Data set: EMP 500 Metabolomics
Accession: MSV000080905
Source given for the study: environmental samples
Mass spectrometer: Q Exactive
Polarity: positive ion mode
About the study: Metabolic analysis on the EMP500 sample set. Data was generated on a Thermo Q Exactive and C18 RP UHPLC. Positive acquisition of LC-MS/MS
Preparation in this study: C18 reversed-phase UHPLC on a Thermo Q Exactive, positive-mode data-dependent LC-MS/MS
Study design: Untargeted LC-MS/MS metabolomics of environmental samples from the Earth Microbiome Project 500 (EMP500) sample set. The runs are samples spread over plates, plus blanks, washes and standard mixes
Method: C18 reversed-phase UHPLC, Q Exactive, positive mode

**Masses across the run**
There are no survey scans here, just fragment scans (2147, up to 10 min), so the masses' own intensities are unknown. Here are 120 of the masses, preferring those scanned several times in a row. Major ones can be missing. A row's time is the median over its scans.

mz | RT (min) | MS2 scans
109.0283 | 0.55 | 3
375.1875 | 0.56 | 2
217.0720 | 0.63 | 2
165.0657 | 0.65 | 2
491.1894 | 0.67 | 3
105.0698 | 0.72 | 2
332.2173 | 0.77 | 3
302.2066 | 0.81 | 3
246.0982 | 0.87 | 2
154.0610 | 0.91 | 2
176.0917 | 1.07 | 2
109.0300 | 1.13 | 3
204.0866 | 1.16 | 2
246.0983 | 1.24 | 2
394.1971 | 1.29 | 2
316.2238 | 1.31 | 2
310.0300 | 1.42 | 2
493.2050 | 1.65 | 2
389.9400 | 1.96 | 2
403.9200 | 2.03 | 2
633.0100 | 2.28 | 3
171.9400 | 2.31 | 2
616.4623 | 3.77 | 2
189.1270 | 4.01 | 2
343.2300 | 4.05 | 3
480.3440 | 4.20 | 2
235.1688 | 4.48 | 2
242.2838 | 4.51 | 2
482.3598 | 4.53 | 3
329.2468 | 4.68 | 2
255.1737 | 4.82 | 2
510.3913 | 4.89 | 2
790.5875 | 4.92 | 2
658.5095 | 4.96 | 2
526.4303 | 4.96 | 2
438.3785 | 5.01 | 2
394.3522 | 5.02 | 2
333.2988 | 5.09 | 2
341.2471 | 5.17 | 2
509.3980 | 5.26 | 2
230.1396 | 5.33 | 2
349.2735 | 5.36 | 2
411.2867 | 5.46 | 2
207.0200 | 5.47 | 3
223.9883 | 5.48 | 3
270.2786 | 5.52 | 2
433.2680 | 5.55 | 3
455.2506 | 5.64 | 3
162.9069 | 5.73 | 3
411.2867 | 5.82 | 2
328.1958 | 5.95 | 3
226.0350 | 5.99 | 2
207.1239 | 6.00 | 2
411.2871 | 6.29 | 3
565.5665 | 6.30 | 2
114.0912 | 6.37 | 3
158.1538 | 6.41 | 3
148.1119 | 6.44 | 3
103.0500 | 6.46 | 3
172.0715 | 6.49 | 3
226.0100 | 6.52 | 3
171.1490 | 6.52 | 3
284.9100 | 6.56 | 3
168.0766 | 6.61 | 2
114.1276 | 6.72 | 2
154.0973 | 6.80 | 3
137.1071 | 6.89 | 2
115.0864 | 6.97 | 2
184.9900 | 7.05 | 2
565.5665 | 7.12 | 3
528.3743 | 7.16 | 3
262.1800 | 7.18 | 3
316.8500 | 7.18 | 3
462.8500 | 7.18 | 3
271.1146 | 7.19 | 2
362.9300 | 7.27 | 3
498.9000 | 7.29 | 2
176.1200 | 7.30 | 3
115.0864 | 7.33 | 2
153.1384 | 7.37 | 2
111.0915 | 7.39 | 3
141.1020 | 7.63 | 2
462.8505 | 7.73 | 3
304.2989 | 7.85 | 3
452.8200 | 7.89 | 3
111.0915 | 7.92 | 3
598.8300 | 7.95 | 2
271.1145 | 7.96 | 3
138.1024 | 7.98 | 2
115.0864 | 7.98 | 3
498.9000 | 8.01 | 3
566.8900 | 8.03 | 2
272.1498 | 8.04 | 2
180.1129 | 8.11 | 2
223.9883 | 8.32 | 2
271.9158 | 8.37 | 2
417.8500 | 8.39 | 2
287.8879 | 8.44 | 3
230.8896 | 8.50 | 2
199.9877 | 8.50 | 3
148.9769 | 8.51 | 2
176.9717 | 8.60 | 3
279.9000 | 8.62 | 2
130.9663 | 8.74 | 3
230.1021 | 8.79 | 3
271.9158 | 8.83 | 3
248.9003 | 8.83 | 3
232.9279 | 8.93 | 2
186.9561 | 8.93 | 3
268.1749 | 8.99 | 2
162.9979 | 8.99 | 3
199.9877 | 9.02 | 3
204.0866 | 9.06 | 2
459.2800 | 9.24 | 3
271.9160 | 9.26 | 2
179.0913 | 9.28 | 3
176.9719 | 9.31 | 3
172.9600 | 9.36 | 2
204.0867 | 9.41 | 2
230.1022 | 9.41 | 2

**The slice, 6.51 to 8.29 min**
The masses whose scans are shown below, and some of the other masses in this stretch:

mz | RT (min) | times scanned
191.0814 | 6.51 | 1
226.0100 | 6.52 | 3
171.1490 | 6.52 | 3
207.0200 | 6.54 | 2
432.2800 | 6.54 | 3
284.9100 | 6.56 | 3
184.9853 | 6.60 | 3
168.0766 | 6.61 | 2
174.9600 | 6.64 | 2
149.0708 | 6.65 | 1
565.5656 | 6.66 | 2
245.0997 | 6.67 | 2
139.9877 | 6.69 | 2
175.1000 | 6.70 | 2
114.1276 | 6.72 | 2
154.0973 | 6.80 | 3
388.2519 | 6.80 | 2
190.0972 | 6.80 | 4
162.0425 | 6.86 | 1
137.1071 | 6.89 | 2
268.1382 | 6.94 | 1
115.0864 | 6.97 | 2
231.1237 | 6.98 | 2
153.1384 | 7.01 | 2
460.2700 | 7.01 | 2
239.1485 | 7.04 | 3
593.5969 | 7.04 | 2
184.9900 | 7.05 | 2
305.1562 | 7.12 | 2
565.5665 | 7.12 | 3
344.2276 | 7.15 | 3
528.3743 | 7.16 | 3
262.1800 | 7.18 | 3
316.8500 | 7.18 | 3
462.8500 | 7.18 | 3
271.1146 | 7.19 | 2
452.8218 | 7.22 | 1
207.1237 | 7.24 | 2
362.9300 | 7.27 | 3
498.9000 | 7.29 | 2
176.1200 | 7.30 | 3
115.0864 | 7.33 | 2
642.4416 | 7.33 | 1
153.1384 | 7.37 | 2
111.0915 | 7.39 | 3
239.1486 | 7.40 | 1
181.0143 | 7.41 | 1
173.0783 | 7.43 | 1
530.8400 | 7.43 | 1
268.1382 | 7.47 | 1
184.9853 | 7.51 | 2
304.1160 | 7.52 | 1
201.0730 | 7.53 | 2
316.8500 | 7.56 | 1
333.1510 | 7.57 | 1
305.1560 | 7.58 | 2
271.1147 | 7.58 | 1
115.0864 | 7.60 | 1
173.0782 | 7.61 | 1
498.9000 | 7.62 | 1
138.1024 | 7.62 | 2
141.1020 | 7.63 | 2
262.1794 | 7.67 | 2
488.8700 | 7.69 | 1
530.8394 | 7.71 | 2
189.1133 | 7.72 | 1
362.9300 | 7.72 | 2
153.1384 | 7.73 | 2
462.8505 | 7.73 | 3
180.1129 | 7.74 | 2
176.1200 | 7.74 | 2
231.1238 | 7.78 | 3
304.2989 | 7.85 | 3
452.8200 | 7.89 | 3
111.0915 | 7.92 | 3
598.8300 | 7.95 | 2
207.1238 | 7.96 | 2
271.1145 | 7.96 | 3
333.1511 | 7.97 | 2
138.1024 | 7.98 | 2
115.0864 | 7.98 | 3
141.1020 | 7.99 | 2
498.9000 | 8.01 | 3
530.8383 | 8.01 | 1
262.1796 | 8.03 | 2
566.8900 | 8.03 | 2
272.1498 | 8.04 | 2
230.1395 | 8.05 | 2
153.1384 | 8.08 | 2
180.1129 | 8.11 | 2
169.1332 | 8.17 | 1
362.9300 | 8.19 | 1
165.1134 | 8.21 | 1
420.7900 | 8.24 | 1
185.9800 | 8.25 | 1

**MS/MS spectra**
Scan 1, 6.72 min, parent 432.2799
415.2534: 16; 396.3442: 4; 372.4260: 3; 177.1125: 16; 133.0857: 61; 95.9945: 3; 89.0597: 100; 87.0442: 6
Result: [M+NH4]+ of C18H38O10, probably Nonaethylene glycol, OCCOCCOCCOCCOCCOCCOCCOCCOCCO. (p = 0.88). Likely class: Organooxygen compounds.
Structure candidates for C18H38O10 [M+NH4]+, most likely first: Nonaethylene glycol, OCCOCCOCCOCCOCCOCCOCCOCCOCCO: 0.88; other: 0.12
Peak formulas, by exact mass: 87.0442 C4H7O2+; 89.0597 C4H9O2+; 133.0857 C6H13O3+; 177.1125 C8H17O4+; 415.2534 C18H39O10+ (loss of NH3)

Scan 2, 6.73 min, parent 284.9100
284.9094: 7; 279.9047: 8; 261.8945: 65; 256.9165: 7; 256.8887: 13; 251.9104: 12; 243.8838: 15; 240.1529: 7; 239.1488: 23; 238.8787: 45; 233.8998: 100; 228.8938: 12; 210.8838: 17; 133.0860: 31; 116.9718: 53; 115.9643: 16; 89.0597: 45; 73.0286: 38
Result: Likely inorganic or metal-containing ion. (p = 0.80)

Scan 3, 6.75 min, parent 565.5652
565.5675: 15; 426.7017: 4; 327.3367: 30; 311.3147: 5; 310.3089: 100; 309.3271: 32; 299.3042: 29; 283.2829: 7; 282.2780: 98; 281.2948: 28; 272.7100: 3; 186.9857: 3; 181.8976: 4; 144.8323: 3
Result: [M+H]+ of C36H72N2O2; probably N-[2-(hexadecanoylamino)ethyl]octadecanamide, CCCCCCCCCCCCCCCCCC(=O)NCCNC(=O)CCCCCCCCCCCCCCC or a near isomer. (p = 0.73). Likely class: Fatty Acyls.
Peak formulas, by exact mass: 281.2948 C18H37N2+; 282.2780 C18H36NO+; 299.3042 C18H39N2O+; 309.3271 C20H41N2+; 310.3089 C20H40NO+; 327.3367 C20H43N2O+; 565.5675 precursor

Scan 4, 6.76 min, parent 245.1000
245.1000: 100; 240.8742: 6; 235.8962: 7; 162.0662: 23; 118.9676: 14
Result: Tentative composition C9H18NaO6+. Another ion of the same compound would help confirm this.

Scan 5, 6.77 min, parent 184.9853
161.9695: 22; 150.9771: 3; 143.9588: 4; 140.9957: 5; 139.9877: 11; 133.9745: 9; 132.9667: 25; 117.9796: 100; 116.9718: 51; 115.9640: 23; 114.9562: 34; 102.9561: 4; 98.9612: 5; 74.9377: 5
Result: Likely inorganic or metal-containing ion. (p = 0.80)

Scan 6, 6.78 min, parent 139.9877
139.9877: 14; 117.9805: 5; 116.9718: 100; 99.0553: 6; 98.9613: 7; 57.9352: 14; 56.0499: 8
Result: Likely inorganic or metal-containing ion. This scan alone may not settle the call. (p = 0.78)

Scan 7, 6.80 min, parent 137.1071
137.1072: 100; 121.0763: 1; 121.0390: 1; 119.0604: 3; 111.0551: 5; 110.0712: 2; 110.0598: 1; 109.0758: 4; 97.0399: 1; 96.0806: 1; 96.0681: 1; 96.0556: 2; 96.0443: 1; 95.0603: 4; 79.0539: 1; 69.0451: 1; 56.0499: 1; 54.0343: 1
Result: Ion formula C8H13N2+; adduct and structure open.

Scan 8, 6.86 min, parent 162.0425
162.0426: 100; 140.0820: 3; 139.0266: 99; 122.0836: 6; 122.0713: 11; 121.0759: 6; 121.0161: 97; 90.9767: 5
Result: Not annotated.

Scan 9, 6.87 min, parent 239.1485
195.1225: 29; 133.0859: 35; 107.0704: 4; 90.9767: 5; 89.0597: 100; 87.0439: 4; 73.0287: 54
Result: [M+H]+ of C10H22O6, probably pentaethylene glycol, OCCOCCOCCOCCOCCO. (p = 0.88).
Structure candidates for C10H22O6 [M+H]+, most likely first: pentaethylene glycol, OCCOCCOCCOCCOCCO: 0.88; other: 0.12
Peak formulas, by exact mass: 73.0287 C3H5O2+; 89.0597 C4H9O2+ (loss of C6H14O4); 107.0704 C4H11O3+ (loss of C6H12O3); 133.0859 C6H13O3+ (loss of C4H10O3); 195.1225 C8H19O5+ (loss of C2H4O)

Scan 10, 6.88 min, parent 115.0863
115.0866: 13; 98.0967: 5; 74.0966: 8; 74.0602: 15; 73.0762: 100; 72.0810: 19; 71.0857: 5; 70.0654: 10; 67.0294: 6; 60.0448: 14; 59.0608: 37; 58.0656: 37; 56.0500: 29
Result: Ion C5H11N2O+, likely [M+H]+ of C5H10N2O; structure open. (p = 0.88).
Structure candidates for C5H10N2O [M+H]+, most likely first: N-(1-aminopropylidene)acetamide, CCC(N)=NC(C)=O: 0.10; N-ethanimidoyl-N-methylacetamide, CC(=N)N(C)C(C)=O: 0.05; other: 0.85
Peak formulas, by exact mass: 56.0500 C3H6N+ (loss of C2H5NO); 58.0656 C3H8N+ (loss of C2H3NO); 59.0608 C2H7N2+ (loss of C3H4O); 60.0448 C2H6NO+ (loss of C3H5N); 67.0294 C3H3N2+; 70.0654 C4H8N+ (loss of CH3NO); 72.0810 C4H10N+ (loss of HNCO); 73.0762 C3H9N2+ (loss of C2H2O); 74.0602 C3H8NO+ (loss of C2H3N); 115.0866 precursor

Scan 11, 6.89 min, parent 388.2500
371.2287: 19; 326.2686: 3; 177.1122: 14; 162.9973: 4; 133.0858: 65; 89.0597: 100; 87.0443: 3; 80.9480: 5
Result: Low-mass fragments fit 133.0858 C6H13O3+, 89.0597 C4H9O2+. Candidate ion formulas, none certain: C20H38NO4S+, score 0.47.

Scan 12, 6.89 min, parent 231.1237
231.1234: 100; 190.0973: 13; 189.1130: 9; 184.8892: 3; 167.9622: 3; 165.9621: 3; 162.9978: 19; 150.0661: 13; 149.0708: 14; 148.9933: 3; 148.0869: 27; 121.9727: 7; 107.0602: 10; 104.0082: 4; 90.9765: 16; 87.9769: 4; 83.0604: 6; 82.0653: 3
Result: Ion formula C12H15N4O+; adduct and structure open. This scan alone may not settle the call. (p = 0.97).
Peak formulas, by exact mass: 82.0653 C5H8N+ (loss of C7H7N3O); 83.0604 C4H7N2+ (loss of C8H8N2O); 107.0602 C6H7N2+ (loss of C6H8N2O); 148.0869 C8H10N3+ (loss of C4H5NO); 149.0708 C8H9N2O+ (loss of C4H6N2); 150.0661 C7H8N3O+ (loss of C5H7N); 189.1130 C10H13N4+ (loss of C2H2O); 190.0973 C10H12N3O+ (loss of C2H3N); 231.1234 precursor

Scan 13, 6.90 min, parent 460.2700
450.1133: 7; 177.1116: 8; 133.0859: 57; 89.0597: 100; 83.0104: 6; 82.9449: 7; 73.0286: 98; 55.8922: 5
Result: Low-mass fragments fit 133.0859 C6H13O3+, 89.0597 C4H9O2+, 73.0286 C3H5O2+. Candidate ion formulas, none certain: C26H38NO6+, score 0.14.

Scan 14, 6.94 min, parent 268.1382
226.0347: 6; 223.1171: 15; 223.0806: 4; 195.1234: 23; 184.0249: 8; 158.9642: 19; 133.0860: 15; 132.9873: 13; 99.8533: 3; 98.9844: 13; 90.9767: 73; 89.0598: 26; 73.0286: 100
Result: Ion C10H22NO7+, likely [M+NH4]+ of C10H18O7; structure open. (p = 0.87). Likely class: Carboxylic acids and derivatives. This scan alone may not settle the call.
Structure candidates for C10H18O7 [M+NH4]+, most likely first: 2-[2-[2-(2-formyloxyethoxy)ethoxy]ethoxy]ethyl formate, O=COCCOCCOCCOCCOC=O: 0.36; O=CC(=O)OCCOCCOCCOCCO (in silico): 0.05; other: 0.59
Peak formulas, by exact mass: 73.0286 C3H5O2+ (loss of C7H17NO5); 89.0598 C4H9O2+ (loss of C6H13NO5); 133.0860 C6H13O3+ (loss of C4H9NO4); 195.1234 C8H19O5+ (loss of C2H3NO2); 223.1171 C9H19O6+ (loss of CH3NO)

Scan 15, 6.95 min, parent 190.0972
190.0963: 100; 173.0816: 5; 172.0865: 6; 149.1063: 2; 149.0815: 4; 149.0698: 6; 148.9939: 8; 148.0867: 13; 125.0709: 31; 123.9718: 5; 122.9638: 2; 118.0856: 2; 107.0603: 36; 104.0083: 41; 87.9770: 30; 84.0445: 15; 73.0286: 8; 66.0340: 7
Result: Tentative composition C10H12N3O+. (p = 0.66).
Structure candidates for C10H11N3O [M+H]+, most likely first: Cc1cc(C)n2c(=O)cc(C)nc2n1 (in silico): 0.11; other: 0.89
Peak formulas, by exact mass: 66.0340 C4H4N+ (loss of C6H8N2O); 84.0445 C4H6NO+ (loss of C6H6N2); 107.0603 C6H7N2+ (loss of C4H5NO); 125.0709 C6H9N2O+ (loss of C4H3N); 148.0867 C8H10N3+ (loss of C2H2O); 172.0865 C10H10N3+ (loss of H2O); 190.0963 precursor

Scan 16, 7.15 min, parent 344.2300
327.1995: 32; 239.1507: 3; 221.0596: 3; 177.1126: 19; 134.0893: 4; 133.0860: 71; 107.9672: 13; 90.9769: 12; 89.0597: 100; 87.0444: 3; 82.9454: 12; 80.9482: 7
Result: Low-mass fragments fit 133.0860 C6H13O3+, 89.0597 C4H9O2+.

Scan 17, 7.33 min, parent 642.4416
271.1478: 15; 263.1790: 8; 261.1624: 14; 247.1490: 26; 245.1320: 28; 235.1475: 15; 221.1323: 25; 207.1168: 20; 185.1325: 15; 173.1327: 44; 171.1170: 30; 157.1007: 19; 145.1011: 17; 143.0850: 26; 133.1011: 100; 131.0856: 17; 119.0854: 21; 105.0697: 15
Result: Low-mass fragments fit 173.1327 C13H17+, 171.1170 C13H15+, 157.1007 C12H13+, 145.1011 C11H13+, 143.0850 C11H11+, 133.1011 C10H13+, 131.0856 C10H11+, 119.0854 C9H11+, 105.0697 C8H9+. Candidate ion formulas, none certain: C31H64NO12+, score 0.40.

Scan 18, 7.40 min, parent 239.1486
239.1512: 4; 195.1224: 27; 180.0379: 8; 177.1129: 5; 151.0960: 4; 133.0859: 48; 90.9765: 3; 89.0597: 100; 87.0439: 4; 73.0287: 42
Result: [M+H]+ of C10H22O6, probably pentaethylene glycol, OCCOCCOCCOCCOCCO. (p = 0.88). Likely class: Organooxygen compounds.
Structure candidates for C10H22O6 [M+H]+, most likely first: pentaethylene glycol, OCCOCCOCCOCCOCCO: 0.88; other: 0.12
Peak formulas, by exact mass: 73.0287 C3H5O2+; 89.0597 C4H9O2+ (loss of C6H14O4); 133.0859 C6H13O3+ (loss of C4H10O3); 151.0960 C6H15O4+ (loss of C4H8O2); 177.1129 C8H17O4+ (loss of C2H6O2); 195.1224 C8H19O5+ (loss of C2H4O); 239.1512 precursor

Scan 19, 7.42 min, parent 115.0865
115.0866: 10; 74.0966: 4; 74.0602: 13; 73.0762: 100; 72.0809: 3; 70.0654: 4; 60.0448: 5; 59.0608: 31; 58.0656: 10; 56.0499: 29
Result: Ion C5H11N2O+, likely [M+H]+ of C5H10N2O; structure open. (p = 0.89).
Structure candidates for C5H10N2O [M+H]+, most likely first: N-(1-aminopropylidene)acetamide, CCC(N)=NC(C)=O: 0.10; N-ethanimidoyl-N-methylacetamide, CC(=N)N(C)C(C)=O: 0.05; other: 0.85
Peak formulas, by exact mass: 56.0499 C3H6N+ (loss of C2H5NO); 58.0656 C3H8N+ (loss of C2H3NO); 59.0608 C2H7N2+ (loss of C3H4O); 60.0448 C2H6NO+ (loss of C3H5N); 70.0654 C4H8N+ (loss of CH3NO); 73.0762 C3H9N2+ (loss of C2H2O); 74.0602 C3H8NO+ (loss of C2H3N); 115.0866 precursor

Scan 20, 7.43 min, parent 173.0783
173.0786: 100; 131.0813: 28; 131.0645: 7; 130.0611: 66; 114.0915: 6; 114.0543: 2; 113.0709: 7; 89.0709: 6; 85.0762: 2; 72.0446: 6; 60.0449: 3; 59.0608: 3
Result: Low-mass fragments fit 131.0813 C5H11N2O2+, 113.0709 C5H9N2O+.

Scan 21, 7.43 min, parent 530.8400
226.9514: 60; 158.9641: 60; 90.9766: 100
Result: Likely salt cluster ion: C5H9O12Cl2Na7K+. (p = 0.85)

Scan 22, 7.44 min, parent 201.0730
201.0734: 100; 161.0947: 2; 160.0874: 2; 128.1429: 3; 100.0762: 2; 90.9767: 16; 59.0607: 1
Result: Low-mass fragments fit 59.0607 C2H7N2+.

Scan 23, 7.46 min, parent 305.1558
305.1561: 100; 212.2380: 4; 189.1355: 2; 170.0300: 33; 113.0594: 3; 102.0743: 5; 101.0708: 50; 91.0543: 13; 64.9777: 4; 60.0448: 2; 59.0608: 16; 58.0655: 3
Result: Tentative composition C12H26NaO7+. Another ion of the same compound would help confirm this.

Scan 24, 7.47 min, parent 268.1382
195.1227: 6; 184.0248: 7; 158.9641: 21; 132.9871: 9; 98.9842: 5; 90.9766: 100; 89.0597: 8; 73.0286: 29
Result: Low-mass fragments fit 89.0597 C4H9O2+, 73.0286 C3H5O2+.

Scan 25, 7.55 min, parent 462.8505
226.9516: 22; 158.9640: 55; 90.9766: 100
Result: Likely salt cluster ion: C4H8O10Cl2Na6K+. (p = 0.87)

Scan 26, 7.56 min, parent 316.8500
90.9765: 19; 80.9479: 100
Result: Likely inorganic or metal-containing ion. (p = 0.80)

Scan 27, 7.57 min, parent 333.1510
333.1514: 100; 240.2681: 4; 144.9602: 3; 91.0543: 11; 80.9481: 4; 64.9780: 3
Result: Ion formula C13H26NaO8+; adduct and structure open. Another ion of the same compound would help confirm this.

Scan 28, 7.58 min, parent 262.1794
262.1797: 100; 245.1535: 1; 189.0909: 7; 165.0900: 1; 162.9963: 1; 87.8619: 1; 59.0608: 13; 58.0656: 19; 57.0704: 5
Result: Ion formula C16H24NO2+; adduct and structure open. This scan alone may not settle the call. (p = 0.97).
Peak formulas, by exact mass: 57.0704 C4H9+; 58.0656 C3H8N+; 165.0900 C10H13O2+ (loss of C6H11N); 189.0909 C12H13O2+ (loss of C4H11N); 245.1535 C16H21O2+ (loss of NH3); 262.1797 precursor

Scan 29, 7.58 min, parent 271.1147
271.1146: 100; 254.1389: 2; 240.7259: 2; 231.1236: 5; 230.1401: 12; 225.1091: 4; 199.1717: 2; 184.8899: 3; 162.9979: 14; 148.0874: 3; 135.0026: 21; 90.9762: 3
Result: Likely inorganic or metal-containing ion. This scan alone may not settle the call. (p = 0.78)

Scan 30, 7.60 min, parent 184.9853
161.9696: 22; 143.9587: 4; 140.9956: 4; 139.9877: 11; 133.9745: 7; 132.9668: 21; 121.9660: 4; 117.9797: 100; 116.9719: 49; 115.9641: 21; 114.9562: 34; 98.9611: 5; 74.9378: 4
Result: Likely inorganic or metal-containing ion. (p = 0.80)

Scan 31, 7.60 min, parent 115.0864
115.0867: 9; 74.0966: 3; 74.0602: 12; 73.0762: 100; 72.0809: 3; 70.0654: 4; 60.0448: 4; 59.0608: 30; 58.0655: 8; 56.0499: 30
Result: Ion C5H11N2O+, likely [M+H]+ of C5H10N2O; structure open. (p = 0.89).
Structure candidates for C5H10N2O [M+H]+, most likely first: N-(1-aminopropylidene)acetamide, CCC(N)=NC(C)=O: 0.10; N-ethanimidoyl-N-methylacetamide, CC(=N)N(C)C(C)=O: 0.05; other: 0.85
Peak formulas, by exact mass: 56.0499 C3H6N+ (loss of C2H5NO); 58.0655 C3H8N+ (loss of C2H3NO); 59.0608 C2H7N2+ (loss of C3H4O); 60.0448 C2H6NO+ (loss of C3H5N); 70.0654 C4H8N+ (loss of CH3NO); 73.0762 C3H9N2+ (loss of C2H2O); 74.0602 C3H8NO+ (loss of C2H3N); 115.0867 precursor

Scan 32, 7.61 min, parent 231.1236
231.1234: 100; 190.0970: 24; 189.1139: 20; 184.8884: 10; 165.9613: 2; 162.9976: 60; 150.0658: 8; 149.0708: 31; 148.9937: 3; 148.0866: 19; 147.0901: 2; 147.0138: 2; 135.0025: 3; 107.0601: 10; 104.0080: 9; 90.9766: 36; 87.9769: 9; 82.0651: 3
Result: Ion formula C12H15N4O+; adduct and structure open. This scan alone may not settle the call.

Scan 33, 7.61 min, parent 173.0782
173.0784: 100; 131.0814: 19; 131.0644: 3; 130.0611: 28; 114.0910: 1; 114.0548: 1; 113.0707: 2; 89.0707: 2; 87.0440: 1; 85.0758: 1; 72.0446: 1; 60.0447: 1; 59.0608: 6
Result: Low-mass fragments fit 131.0814 C5H11N2O2+, 114.0548 C5H8NO2+, 113.0707 C5H9N2O+.

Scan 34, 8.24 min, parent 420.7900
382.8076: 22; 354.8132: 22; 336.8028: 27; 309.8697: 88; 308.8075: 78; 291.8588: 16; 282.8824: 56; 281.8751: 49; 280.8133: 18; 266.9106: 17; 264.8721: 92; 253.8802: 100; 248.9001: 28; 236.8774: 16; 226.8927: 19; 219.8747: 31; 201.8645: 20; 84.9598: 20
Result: Likely inorganic or metal-containing ion. (p = 0.80)

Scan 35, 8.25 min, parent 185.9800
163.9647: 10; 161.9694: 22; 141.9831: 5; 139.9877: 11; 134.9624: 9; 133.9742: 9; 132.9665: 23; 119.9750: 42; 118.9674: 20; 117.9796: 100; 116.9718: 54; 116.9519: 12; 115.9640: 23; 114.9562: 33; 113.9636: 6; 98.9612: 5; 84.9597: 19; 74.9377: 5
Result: Likely inorganic or metal-containing ion. (p = 0.80)

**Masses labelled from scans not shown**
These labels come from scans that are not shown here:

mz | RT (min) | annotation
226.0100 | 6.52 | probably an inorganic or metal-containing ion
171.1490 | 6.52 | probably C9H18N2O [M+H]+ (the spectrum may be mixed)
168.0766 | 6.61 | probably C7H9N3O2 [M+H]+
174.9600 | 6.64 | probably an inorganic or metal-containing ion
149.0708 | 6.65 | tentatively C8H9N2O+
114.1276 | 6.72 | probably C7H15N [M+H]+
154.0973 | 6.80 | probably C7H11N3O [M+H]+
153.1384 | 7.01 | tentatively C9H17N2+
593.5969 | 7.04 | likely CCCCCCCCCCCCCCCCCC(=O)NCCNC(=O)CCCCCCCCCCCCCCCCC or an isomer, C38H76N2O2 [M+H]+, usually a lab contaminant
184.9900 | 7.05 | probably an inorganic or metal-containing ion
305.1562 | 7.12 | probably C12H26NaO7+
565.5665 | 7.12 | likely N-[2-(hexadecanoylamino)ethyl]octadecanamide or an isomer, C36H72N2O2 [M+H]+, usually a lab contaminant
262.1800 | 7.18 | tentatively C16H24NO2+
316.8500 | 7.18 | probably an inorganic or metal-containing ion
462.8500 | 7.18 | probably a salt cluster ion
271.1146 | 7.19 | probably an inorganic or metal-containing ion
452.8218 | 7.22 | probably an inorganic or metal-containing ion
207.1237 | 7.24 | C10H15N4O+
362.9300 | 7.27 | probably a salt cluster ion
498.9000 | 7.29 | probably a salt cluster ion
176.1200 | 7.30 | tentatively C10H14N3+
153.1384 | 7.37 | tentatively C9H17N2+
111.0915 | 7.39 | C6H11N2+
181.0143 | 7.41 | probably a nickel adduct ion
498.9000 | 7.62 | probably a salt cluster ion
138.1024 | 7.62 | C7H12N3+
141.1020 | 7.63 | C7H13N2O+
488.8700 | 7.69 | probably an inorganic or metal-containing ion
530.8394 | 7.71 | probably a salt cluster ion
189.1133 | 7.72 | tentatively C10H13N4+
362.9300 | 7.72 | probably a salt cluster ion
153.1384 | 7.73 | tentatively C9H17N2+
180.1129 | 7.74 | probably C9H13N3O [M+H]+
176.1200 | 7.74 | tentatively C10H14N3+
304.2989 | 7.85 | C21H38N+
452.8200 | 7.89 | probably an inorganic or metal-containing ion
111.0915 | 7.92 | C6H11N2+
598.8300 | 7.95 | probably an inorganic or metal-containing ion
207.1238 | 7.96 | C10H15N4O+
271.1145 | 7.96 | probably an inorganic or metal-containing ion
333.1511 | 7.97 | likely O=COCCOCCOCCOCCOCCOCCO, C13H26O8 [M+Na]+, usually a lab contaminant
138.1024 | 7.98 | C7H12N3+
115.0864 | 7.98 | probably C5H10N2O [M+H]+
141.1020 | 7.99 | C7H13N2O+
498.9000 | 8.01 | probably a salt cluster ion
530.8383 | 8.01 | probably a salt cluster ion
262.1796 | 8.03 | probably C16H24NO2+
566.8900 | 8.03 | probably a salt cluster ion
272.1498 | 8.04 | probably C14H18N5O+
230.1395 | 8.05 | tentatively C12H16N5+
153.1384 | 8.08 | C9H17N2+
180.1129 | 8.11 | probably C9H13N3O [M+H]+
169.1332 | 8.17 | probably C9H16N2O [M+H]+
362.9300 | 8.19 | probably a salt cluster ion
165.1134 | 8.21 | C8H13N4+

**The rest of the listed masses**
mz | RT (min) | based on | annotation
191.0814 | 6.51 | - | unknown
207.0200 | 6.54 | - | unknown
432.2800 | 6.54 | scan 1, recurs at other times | likely Nonaethylene glycol, C18H38O10 [M+NH4]+, usually a lab contaminant (perhaps background, or a peak's tail)
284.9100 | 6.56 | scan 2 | probably an inorganic or metal-containing ion
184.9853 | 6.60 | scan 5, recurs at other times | probably an inorganic or metal-containing ion (perhaps background, or a peak's tail)
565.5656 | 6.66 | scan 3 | likely N-[2-(hexadecanoylamino)ethyl]octadecanamide or an isomer, C36H72N2O2 [M+H]+, usually a lab contaminant
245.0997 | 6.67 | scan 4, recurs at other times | tentatively C9H18NaO6+ (perhaps background, or a peak's tail)
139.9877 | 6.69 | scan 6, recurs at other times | probably an inorganic or metal-containing ion (perhaps background, or a peak's tail)
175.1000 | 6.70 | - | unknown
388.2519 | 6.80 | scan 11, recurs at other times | unknown (perhaps background, or a peak's tail)
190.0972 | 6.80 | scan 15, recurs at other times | tentatively C10H12N3O+ (perhaps background, or a peak's tail)
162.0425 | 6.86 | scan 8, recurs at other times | unknown (perhaps background, or a peak's tail)
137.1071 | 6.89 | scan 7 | probably C8H13N2+
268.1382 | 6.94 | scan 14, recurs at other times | probably C10H18O7 [M+NH4]+ (perhaps background, or a peak's tail)
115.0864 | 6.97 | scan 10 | probably C5H10N2O [M+H]+
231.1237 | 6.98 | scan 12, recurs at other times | probably C12H15N4O+ (perhaps background, or a peak's tail)
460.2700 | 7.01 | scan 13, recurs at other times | unknown (perhaps background, or a peak's tail)
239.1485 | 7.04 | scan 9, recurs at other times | likely pentaethylene glycol, C10H22O6 [M+H]+, usually a lab contaminant (perhaps background, or a peak's tail)
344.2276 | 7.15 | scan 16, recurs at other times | unknown (perhaps background, or a peak's tail)
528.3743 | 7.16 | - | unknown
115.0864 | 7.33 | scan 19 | probably C5H10N2O [M+H]+
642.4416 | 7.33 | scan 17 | unknown
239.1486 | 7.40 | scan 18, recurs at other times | likely pentaethylene glycol, C10H22O6 [M+H]+, usually a lab contaminant (perhaps background, or a peak's tail)
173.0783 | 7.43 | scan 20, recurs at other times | unknown (perhaps background, or a peak's tail)
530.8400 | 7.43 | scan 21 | probably a salt cluster ion
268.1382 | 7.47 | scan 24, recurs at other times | unknown (perhaps background, or a peak's tail)
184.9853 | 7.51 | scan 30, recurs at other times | probably an inorganic or metal-containing ion (perhaps background, or a peak's tail)
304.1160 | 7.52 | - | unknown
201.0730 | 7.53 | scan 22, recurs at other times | unknown (perhaps background, or a peak's tail)
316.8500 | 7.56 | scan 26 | probably an inorganic or metal-containing ion
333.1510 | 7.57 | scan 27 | probably C13H26NaO8+
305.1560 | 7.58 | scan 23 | tentatively C12H26NaO7+
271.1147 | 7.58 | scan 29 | probably an inorganic or metal-containing ion
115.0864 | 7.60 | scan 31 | probably C5H10N2O [M+H]+
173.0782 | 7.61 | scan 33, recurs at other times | unknown (perhaps background, or a peak's tail)
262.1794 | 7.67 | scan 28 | probably C16H24NO2+
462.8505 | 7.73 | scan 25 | probably a salt cluster ion
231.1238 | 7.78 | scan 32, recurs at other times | probably C12H15N4O+ (perhaps background, or a peak's tail)
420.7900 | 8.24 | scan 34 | probably an inorganic or metal-containing ion
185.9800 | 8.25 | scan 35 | probably an inorganic or metal-containing ion